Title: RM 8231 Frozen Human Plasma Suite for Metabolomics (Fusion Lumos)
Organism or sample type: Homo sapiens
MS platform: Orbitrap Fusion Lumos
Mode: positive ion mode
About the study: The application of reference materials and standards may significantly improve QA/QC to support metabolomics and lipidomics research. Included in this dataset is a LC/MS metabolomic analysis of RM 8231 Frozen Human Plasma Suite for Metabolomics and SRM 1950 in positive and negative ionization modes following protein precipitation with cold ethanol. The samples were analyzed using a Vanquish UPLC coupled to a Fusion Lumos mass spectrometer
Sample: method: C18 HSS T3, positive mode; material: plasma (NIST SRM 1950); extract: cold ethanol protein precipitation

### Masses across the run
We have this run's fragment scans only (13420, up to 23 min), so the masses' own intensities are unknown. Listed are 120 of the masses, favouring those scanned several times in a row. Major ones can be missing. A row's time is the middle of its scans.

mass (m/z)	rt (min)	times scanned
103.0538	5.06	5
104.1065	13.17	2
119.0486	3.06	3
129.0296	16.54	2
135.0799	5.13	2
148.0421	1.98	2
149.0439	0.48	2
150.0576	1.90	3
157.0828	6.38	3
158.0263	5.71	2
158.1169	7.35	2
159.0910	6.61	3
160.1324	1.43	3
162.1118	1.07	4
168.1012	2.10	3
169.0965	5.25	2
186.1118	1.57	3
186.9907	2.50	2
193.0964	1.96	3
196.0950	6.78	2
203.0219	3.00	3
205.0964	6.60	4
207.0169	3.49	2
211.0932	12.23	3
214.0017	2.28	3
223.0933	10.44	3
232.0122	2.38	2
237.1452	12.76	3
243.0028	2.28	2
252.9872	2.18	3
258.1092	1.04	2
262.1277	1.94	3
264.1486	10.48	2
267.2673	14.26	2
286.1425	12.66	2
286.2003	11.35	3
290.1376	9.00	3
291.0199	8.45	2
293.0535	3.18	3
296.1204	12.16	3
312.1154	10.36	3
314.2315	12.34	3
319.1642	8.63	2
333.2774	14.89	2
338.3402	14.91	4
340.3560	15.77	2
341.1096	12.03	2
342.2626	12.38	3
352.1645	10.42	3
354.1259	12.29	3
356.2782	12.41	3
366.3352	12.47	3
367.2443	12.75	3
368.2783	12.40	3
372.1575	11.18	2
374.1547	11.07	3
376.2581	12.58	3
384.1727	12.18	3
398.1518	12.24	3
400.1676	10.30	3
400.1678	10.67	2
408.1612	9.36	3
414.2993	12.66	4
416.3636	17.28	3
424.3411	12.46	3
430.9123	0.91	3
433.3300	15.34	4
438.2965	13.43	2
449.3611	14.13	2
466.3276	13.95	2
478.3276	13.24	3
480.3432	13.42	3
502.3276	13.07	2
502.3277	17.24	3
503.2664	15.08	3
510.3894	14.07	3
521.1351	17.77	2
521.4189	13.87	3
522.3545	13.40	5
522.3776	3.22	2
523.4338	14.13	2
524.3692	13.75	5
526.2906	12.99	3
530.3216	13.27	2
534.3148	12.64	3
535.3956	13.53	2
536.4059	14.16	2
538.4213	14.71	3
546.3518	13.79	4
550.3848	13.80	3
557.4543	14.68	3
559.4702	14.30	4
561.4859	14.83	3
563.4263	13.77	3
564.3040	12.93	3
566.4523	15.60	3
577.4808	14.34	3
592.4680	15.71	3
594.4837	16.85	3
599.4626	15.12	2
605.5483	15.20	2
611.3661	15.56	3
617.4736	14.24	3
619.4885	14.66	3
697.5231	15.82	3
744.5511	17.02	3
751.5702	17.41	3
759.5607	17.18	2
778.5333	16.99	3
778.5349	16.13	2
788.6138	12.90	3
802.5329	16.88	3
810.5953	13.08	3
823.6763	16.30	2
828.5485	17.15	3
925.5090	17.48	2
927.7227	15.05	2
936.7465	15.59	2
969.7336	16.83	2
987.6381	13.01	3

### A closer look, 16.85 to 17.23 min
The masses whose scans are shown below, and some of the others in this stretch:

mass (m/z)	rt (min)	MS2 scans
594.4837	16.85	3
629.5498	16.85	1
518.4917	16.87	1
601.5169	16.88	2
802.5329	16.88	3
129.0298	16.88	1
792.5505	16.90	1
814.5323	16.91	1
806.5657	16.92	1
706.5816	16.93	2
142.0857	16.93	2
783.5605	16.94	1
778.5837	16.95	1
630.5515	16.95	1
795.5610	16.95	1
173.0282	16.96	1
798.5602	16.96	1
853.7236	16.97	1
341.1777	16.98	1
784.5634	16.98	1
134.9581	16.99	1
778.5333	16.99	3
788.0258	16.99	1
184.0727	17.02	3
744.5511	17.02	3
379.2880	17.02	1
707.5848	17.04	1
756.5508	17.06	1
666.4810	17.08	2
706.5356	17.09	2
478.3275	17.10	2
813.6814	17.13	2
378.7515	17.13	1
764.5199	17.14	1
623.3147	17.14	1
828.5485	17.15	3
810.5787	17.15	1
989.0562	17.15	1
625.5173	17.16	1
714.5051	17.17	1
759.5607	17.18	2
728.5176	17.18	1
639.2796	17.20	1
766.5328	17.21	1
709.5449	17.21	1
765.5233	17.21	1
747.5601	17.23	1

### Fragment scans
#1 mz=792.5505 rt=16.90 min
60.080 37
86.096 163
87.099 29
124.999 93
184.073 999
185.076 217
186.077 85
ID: The ion is C45H79NO8P+. Class: Glycerophospholipids.
Peak assignments: 184.073 C5H15NO4P+; 124.999 C2H6O4P+; 86.096 C5H12N+

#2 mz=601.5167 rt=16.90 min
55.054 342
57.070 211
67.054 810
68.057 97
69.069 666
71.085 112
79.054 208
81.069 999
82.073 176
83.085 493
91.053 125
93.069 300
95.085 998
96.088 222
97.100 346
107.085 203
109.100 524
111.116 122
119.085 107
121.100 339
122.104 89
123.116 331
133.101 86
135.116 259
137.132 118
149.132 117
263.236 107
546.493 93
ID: Ion C39H69O4+, likely [M+H-H2O]+ of C39H70O5; structure open. Class: Glycerolipids.
Peak assignments: 263.236 C18H31O+; 149.132 C11H17+; 137.132 C10H17+; 135.116 C10H15+; 133.101 C10H13+; 123.116 C9H15+; 121.100 C9H13+; 119.085 C9H11+; 111.116 C8H15+; 109.100 C8H13+; 107.085 C8H11+; 97.100 C7H13+; 95.085 C7H11+; 93.069 C7H9+; 91.053 C7H7+; 83.085 C6H11+; 81.069 C6H9+; 79.054 C6H7+; 71.085 C5H11+; 69.069 C5H9+; 67.054 C5H7+; 57.070 C4H9+; 55.054 C4H7+

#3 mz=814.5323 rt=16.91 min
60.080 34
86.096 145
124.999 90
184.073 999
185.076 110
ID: The ion is C45H78NNaO8P+. Another ion of the same compound would help confirm this.
Peak assignments: 86.096 C5H12N+

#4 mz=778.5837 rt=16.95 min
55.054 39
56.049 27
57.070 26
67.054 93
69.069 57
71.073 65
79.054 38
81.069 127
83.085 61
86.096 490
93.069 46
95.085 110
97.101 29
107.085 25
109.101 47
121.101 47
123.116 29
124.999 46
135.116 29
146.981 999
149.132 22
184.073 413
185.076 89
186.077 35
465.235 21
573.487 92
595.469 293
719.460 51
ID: Best ion formula, uncertain: C42H83NO9P+. The selected precursor is its M+2 isotope peak.

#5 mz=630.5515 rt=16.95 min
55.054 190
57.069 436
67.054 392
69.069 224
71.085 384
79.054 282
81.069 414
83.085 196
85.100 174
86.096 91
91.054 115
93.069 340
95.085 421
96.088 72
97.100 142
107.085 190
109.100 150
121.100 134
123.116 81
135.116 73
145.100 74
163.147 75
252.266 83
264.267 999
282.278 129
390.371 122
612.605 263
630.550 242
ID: Best ion formula, uncertain: C41H73O4+. The selected precursor is its M+1 isotope peak.

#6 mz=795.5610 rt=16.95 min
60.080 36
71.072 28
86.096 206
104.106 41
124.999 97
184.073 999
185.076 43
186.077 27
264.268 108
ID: Best ion formula, uncertain: C42H81N2NaO8P+. Another ion of the same compound would help confirm this.
Peak assignments: 104.106 C5H14NO+; 86.096 C5H12N+

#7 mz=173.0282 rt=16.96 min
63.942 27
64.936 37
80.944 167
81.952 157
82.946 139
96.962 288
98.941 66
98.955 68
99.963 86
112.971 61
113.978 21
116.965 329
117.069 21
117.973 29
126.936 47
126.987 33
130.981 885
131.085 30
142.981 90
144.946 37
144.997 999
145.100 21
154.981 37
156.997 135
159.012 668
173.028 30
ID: Likely inorganic or metal-containing ion. This scan alone may not settle the call.

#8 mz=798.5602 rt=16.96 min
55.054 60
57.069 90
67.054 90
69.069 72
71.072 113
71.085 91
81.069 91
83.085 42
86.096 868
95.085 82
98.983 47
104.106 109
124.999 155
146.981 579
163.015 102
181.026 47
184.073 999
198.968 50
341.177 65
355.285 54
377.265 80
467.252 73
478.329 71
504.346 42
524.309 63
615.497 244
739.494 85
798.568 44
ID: Low-mass fragments fit 104.106 C5H14NO+, 95.085 C7H11+, 86.096 C5H12N+, 81.069 C6H9+, 71.085 C5H11+, 69.069 C5H9+, 67.054 C5H7+, 57.069 C4H9+, 55.054 C4H7+.

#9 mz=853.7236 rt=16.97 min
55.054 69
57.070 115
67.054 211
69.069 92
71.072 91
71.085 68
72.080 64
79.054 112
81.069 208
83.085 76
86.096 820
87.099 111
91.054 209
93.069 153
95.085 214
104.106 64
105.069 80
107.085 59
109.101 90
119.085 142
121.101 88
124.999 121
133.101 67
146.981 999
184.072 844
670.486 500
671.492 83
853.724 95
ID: Low-mass fragments fit 133.101 C10H13+, 121.101 C9H13+, 119.085 C9H11+, 109.101 C8H13+, 107.085 C8H11+, 105.069 C8H9+, 104.106 C5H14NO+, 95.085 C7H11+, 93.069 C7H9+, 91.054 C7H7+, 86.096 C5H12N+, 83.085 C6H11+, 81.069 C6H9+, 79.054 C6H7+, 72.080 C4H10N+, 71.085 C5H11+, 69.069 C5H9+, 67.054 C5H7+, 57.070 C4H9+, 55.054 C4H7+. Often a marker: 91.054 (benzyl or tropylium); isomers are possible.

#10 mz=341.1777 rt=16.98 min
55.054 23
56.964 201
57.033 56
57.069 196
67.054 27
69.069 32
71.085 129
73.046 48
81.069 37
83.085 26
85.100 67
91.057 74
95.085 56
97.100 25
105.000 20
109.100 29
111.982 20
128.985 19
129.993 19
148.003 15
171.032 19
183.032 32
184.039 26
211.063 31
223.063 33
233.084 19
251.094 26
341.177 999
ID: Low-mass fragments fit 109.100 C8H13+, 97.100 C7H13+, 95.085 C7H11+, 85.100 C6H13+, 83.085 C6H11+, 81.069 C6H9+, 71.085 C5H11+, 69.069 C5H9+, 67.054 C5H7+, 57.069 C4H9+, 57.033 C3H5O+, 55.054 C4H7+.

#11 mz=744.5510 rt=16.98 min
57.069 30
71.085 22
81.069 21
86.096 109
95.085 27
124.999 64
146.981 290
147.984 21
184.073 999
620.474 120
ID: Ion C41H79NO8P+, likely [M+H]+ of C41H78NO8P; structure open. Class: Glycerophospholipids.
Peak assignments: 184.073 C5H15NO4P+; 124.999 C2H6O4P+; 86.096 C5H12N+

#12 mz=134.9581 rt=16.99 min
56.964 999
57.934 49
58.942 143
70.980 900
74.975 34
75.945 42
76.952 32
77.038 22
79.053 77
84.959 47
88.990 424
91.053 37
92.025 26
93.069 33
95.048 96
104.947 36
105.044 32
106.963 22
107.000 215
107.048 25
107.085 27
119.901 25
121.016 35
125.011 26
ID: Unassigned.

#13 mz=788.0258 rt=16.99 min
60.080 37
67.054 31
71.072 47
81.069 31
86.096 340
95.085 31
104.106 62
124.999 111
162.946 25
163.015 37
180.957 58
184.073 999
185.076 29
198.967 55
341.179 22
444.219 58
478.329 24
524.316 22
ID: Low-mass fragments fit 104.106 C5H14NO+, 86.096 C5H12N+.

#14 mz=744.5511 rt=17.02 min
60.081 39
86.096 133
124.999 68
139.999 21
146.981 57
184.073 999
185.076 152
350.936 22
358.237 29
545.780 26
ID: Ion C41H79NO8P+, likely [M+H]+ of C41H78NO8P; structure open. Class: Glycerophospholipids.
Peak assignments: 184.073 C5H15NO4P+; 124.999 C2H6O4P+; 86.096 C5H12N+

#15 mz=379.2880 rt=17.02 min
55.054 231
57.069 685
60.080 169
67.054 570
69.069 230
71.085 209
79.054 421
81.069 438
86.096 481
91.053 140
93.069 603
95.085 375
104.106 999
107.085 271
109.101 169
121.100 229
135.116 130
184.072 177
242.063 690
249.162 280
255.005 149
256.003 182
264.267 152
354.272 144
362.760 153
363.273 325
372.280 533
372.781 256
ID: Low-mass fragments fit 135.116 C10H15+, 121.100 C9H13+, 109.101 C8H13+, 107.085 C8H11+, 104.106 C5H14NO+, 95.085 C7H11+, 93.069 C7H9+, 91.053 C7H7+, 86.096 C5H12N+, 81.069 C6H9+, 79.054 C6H7+, 71.085 C5H11+, 69.069 C5H9+, 67.054 C5H7+, 60.080 C3H10N+, 57.069 C4H9+, 55.054 C4H7+. Often a marker: 104.106 (choline); isomers are possible.

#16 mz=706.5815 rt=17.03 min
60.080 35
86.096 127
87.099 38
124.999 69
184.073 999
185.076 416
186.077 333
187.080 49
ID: Low-mass fragments fit 86.096 C5H12N+. Tentative formulas, best first: C38H81N3O6P+ 0.08.

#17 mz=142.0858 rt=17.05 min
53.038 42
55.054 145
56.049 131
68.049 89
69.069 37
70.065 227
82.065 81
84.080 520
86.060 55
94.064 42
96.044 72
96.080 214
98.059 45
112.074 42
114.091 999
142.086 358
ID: The ion is C7H12NO2+.
Peak assignments: 142.086 C7H12NO2+ (precursor); 114.091 C6H12NO+ (loss of CO); 112.074 C6H10NO+ (loss of CH2O); 98.059 C5H8NO+ (loss of C2H4O); 96.080 C6H10N+ (loss of CH2O2); 96.044 C5H6NO+ (loss of C2H6O); 94.064 C6H8N+ (loss of CH4O2); 86.060 C4H8NO+ (loss of C3H4O); 84.080 C5H10N+ (loss of C2H2O2); 82.065 C5H8N+ (loss of C2H4O2); 70.065 C4H8N+ (loss of C3H4O2); 68.049 C4H6N+ (loss of C3H6O2); 56.049 C3H6N+ (loss of C4H6O2); 55.054 C4H7+ (loss of C3H5NO2); 53.038 C4H5+ (loss of C3H7NO2)

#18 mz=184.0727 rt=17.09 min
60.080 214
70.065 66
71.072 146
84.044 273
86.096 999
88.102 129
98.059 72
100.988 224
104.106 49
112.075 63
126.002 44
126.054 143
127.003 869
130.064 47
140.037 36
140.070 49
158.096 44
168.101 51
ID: The ion is C5H15NO4P+. Class: Organonitrogen compounds. Possibly formed in the source.
Peak assignments: 104.106 C5H14NO+ (loss of HPO3); 98.059 C5H8NO+; 86.096 C5H12N+ (loss of H3PO4); 84.044 C4H6NO+; 70.065 C4H8N+; 60.080 C3H10N+ (loss of C2H5O4P)

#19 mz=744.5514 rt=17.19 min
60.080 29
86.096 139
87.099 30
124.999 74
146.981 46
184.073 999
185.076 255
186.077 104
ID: Ion C41H79NO8P+, likely [M+H]+ of C41H78NO8P; structure open. Class: Glycerophospholipids.
Peak assignments: 184.073 C5H15NO4P+; 124.999 C2H6O4P+; 86.096 C5H12N+

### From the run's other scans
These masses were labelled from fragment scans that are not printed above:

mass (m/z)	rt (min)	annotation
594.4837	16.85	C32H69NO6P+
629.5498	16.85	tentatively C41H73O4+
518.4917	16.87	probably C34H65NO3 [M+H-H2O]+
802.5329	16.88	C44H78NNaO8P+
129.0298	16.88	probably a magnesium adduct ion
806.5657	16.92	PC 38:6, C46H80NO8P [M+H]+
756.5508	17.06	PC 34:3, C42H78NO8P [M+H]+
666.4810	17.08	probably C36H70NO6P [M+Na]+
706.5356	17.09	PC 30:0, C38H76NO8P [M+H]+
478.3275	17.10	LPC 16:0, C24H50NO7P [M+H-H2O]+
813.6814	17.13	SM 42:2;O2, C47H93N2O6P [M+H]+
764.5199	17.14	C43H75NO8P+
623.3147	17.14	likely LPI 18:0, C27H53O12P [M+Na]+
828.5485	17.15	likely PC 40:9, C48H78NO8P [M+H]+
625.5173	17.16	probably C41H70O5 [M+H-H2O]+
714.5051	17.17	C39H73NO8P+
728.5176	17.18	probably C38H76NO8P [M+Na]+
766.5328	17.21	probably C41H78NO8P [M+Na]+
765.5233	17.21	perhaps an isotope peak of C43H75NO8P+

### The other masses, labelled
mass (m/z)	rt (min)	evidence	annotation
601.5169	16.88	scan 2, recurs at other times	probably C39H70O5 [M+H-H2O]+ (perhaps background, or a peak's tail)
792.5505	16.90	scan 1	C45H79NO8P+
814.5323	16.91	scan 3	probably C45H78NNaO8P+
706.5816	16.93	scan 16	unknown
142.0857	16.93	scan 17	C7H12NO2+
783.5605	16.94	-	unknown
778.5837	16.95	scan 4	perhaps an isotope peak of C42H83NO9P+
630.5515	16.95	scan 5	perhaps an isotope peak of C41H73O4+
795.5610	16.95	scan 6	tentatively C42H81N2NaO8P+
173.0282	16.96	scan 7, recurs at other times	probably an inorganic or metal-containing ion (perhaps background, or a peak's tail)
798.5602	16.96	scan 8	unknown
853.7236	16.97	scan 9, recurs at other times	unknown (perhaps background, or a peak's tail)
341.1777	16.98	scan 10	unknown
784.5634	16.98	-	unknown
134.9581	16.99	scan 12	unknown
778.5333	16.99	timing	probably [M+Na]+ of the molecule that gives 756.5508 (PC 34:3)
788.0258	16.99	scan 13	unknown
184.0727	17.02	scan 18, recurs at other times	C5H15NO4P+ (perhaps background, or a peak's tail)
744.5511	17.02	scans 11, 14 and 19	probably C41H78NO8P [M+H]+
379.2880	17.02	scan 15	unknown
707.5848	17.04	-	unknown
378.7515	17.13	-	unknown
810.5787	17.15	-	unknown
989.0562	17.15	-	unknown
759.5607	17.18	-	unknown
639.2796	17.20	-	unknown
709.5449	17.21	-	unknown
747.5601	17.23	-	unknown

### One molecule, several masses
- At 17.06 min, 2 masses probably come from one molecule, PC 34:3 (C42H78NO8P): 756.5508 [M+H]+ and 778.5333 [M+Na]+.